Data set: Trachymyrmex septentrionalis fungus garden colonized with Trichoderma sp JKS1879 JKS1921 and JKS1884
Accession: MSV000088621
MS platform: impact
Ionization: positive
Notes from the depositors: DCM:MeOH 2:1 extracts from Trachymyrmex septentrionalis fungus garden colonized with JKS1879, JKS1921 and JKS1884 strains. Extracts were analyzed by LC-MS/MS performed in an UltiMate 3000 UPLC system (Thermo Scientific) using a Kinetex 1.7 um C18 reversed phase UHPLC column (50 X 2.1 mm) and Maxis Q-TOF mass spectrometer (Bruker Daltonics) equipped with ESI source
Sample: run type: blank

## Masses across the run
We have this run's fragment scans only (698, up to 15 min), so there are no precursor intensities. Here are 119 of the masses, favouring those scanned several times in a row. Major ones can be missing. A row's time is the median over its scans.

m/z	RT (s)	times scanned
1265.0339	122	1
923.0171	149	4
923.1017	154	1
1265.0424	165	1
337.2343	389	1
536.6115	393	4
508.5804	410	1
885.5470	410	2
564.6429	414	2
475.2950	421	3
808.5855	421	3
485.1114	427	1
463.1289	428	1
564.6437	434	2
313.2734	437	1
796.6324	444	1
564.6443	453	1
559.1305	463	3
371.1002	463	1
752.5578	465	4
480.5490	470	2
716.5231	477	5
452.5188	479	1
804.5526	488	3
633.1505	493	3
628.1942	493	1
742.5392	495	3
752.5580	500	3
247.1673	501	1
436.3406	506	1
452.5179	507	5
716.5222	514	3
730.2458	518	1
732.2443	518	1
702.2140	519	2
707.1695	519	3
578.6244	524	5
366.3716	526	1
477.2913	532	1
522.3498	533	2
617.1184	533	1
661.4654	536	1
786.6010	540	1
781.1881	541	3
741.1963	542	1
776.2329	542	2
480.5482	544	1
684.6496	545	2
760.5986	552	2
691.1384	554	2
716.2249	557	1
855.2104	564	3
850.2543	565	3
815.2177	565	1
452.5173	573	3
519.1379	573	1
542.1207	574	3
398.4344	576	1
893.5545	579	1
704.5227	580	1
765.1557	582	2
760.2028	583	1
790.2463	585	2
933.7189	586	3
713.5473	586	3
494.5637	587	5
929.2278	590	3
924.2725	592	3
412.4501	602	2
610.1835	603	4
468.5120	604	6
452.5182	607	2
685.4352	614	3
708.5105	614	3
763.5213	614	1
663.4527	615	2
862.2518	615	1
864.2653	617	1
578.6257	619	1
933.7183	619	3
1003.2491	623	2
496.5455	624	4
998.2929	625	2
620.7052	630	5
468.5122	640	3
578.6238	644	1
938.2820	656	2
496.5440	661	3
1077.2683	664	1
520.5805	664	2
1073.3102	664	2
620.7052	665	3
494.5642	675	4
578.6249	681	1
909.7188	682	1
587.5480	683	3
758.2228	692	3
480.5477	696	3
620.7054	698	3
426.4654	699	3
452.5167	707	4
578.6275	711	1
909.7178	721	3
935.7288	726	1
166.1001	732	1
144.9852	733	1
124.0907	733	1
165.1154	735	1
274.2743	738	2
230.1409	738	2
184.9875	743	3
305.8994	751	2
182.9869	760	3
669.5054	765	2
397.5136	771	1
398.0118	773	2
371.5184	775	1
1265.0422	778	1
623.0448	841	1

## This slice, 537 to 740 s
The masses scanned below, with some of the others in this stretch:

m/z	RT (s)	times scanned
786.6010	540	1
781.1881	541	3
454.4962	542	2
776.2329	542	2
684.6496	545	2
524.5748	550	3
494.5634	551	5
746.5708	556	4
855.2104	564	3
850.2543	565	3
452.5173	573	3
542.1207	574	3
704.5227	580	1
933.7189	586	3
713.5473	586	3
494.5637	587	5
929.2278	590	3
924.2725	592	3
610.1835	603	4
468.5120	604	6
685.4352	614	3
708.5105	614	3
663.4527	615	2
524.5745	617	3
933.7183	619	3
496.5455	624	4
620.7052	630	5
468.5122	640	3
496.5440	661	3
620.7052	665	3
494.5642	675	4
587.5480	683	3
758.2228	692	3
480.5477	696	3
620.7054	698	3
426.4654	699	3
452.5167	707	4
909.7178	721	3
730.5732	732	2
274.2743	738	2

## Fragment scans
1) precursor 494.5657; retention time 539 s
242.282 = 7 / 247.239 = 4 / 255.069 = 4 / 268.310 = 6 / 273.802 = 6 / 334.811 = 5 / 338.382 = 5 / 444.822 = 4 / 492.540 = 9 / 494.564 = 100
Best ion formula, uncertain: C34H72N+. This scan alone may not settle the call.

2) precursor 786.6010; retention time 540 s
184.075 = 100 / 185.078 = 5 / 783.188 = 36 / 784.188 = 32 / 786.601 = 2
Lipid: PC 36:2 (C44H84NO8P, [M+H]+).
Annotated peaks: 786.601 = C44H85NO8P+ (precursor) | 184.075 = C5H15NO4P+

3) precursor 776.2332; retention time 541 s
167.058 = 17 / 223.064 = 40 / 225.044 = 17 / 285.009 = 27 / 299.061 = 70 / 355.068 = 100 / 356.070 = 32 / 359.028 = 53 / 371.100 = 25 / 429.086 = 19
Reads as siloxane background ion. Estimated probability 0.95.

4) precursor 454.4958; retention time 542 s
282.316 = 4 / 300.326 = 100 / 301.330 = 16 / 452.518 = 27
Best ion formula, uncertain: C30H64NO+. Estimated probability 0.81.
Annotated peaks: 300.326 = C19H42NO+ | 282.316 = C19H40N+

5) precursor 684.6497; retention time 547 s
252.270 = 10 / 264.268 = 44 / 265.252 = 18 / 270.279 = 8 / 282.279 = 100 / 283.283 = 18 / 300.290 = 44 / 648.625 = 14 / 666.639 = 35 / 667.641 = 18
Tentatively the lipid Cer 42:0;O4 (C42H85NO5, [M+H]+). Estimated probability 0.53.
Annotated peaks: 666.639 = C42H84NO4+ loss of H2O | 300.290 = C18H38NO2+ | 282.279 = C18H36NO+ | 270.279 = C17H36NO+ | 265.252 = C18H33O+ | 264.268 = C18H34N+ | 252.270 = C17H34N+

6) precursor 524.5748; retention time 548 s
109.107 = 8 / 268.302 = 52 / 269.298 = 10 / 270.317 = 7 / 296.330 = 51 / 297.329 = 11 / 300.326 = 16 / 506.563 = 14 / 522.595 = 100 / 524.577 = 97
Ion C35H74NO+, likely [M+H]+ of C35H73NO; structure open.

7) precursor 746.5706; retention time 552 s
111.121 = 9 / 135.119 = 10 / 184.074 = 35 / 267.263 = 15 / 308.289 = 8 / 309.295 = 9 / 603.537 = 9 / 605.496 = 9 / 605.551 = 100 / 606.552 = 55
Composition C41H81NO8P+; not identified further. Estimated probability 0.99. Class: Glycerophospholipids.
Annotated peaks: 606.552 = C38H72NO4+ | 605.551 = C39H73O4+ | 605.496 = C34H70O6P+ | 603.537 = C39H71O4+ | 184.074 = C5H15NO4P+

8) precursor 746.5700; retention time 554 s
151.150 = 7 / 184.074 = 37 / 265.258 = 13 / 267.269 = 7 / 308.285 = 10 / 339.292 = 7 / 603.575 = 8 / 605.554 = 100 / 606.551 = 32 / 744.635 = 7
Composition C41H81NO8P+; not identified further. Estimated probability 0.99. Class: Glycerophospholipids.
Annotated peaks: 606.551 = C38H72NO4+ | 605.554 = C39H73O4+ | 603.575 = C40H75O3+ | 339.292 = C21H39O3+ | 267.269 = C18H35O+ | 184.074 = C5H15NO4P+ | 151.150 = C11H19+

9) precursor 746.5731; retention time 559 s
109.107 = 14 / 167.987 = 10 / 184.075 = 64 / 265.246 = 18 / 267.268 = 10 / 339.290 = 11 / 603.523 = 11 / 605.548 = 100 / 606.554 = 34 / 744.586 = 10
Best ion formula, uncertain: C41H81NO8P+. Estimated probability 0.82. Class: Glycerophospholipids.
Annotated peaks: 339.290 = C21H39O3+ | 267.268 = C18H35O+

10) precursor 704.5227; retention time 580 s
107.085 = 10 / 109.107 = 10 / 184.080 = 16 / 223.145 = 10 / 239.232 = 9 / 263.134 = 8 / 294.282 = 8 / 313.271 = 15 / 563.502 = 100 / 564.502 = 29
phosphatidylethanolamine; PE 33:1; C38H74NO8P; [M+H]+.
Annotated peaks: 564.502 = C35H66NO4+ | 294.282 = C19H36NO+ | 107.085 = C8H11+

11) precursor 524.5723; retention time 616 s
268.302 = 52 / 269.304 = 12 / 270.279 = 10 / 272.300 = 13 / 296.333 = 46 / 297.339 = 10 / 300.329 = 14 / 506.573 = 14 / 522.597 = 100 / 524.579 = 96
Ion C35H74NO+, likely [M+H]+ of C35H73NO; structure open. Estimated probability 0.82. Class: Organonitrogen compounds.
Annotated peaks: 524.579 = C35H74NO+ (precursor) | 506.573 = C35H72N+ loss of H2O | 300.329 = C19H42NO+ | 296.333 = C20H42N+ | 270.279 = C17H36NO+ | 268.302 = C18H38N+

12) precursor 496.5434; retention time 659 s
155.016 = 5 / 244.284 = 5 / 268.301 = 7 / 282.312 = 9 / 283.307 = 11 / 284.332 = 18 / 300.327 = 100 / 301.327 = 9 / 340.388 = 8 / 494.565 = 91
Composition C33H70NO+; not identified further. Estimated probability 1.00.
Annotated peaks: 300.327 = C19H42NO+ | 284.332 = C19H42N+ | 268.301 = C18H38N+

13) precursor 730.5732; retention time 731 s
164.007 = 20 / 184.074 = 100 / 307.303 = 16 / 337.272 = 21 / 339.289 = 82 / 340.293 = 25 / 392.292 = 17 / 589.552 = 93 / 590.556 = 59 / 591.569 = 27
Composition C41H81NO7P+; not identified further. Estimated probability 1.00. Class: Glycerophospholipids.
Annotated peaks: 590.556 = C38H72NO3+ | 392.292 = C20H43NO4P+ | 339.289 = C21H39O3+ | 307.303 = C21H39O+ | 184.074 = C5H15NO4P+

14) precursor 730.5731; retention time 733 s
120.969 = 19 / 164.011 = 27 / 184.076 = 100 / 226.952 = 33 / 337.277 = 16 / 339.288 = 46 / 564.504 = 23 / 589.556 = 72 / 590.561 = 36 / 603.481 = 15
Composition C41H81NO7P+; not identified further. Estimated probability 0.98. Class: Glycerophospholipids.
Annotated peaks: 603.481 = C34H68O6P+ | 589.556 = C39H73O3+ | 564.504 = C35H66NO4+ | 337.277 = C21H37O3+ | 164.011 = C4H7NO4P+ | 120.969 = C2H2O4P+

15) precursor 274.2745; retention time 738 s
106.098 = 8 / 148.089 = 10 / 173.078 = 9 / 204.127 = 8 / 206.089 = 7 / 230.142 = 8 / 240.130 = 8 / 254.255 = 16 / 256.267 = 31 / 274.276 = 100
Composition C16H36NO2+; not identified further. This scan alone may not settle the call.

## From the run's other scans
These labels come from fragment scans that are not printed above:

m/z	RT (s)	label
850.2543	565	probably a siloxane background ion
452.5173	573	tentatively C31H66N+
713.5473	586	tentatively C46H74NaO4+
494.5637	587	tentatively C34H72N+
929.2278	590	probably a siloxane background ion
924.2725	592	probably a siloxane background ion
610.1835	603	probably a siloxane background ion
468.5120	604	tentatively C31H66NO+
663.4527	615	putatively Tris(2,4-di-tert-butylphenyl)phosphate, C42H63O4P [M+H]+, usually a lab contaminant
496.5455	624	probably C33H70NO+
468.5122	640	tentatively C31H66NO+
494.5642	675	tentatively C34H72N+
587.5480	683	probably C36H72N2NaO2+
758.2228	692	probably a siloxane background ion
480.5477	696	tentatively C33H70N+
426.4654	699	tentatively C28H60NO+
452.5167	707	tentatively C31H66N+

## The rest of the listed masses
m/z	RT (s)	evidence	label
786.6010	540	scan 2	PC 36:2, C44H84NO8P [M+H]+
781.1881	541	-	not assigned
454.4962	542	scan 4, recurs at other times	tentatively C30H64NO+ (perhaps background, or a peak's tail)
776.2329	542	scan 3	probably a siloxane background ion
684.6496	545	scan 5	tentatively Cer 42:0;O4, C42H85NO5 [M+H]+
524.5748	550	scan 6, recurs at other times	probably C35H73NO [M+H]+ (perhaps background, or a peak's tail)
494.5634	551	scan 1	tentatively C34H72N+
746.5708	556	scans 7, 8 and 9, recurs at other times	C41H81NO8P+ (perhaps background, or a peak's tail)
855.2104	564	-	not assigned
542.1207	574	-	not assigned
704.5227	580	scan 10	PE 33:1, C38H74NO8P [M+H]+
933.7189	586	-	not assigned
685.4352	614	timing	probably [M+Na]+ of the molecule that gives 663.4527 (putatively Tris(2,4-di-tert-butylphenyl)phosphate), usually a lab contaminant
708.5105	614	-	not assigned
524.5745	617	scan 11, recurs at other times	probably C35H73NO [M+H]+ (perhaps background, or a peak's tail)
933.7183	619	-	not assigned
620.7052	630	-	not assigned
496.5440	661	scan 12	C33H70NO+
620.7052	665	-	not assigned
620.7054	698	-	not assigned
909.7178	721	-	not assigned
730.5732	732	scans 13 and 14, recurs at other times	C41H81NO7P+ (perhaps background, or a peak's tail)
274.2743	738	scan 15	probably C16H36NO2+

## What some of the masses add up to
- At 615 s, 2 masses probably come from one molecule, putatively Tris(2,4-di-tert-butylphenyl)phosphate (C42H63O4P), usually a lab contaminant: 663.4527 [M+H]+ and 685.4352 [M+Na]+.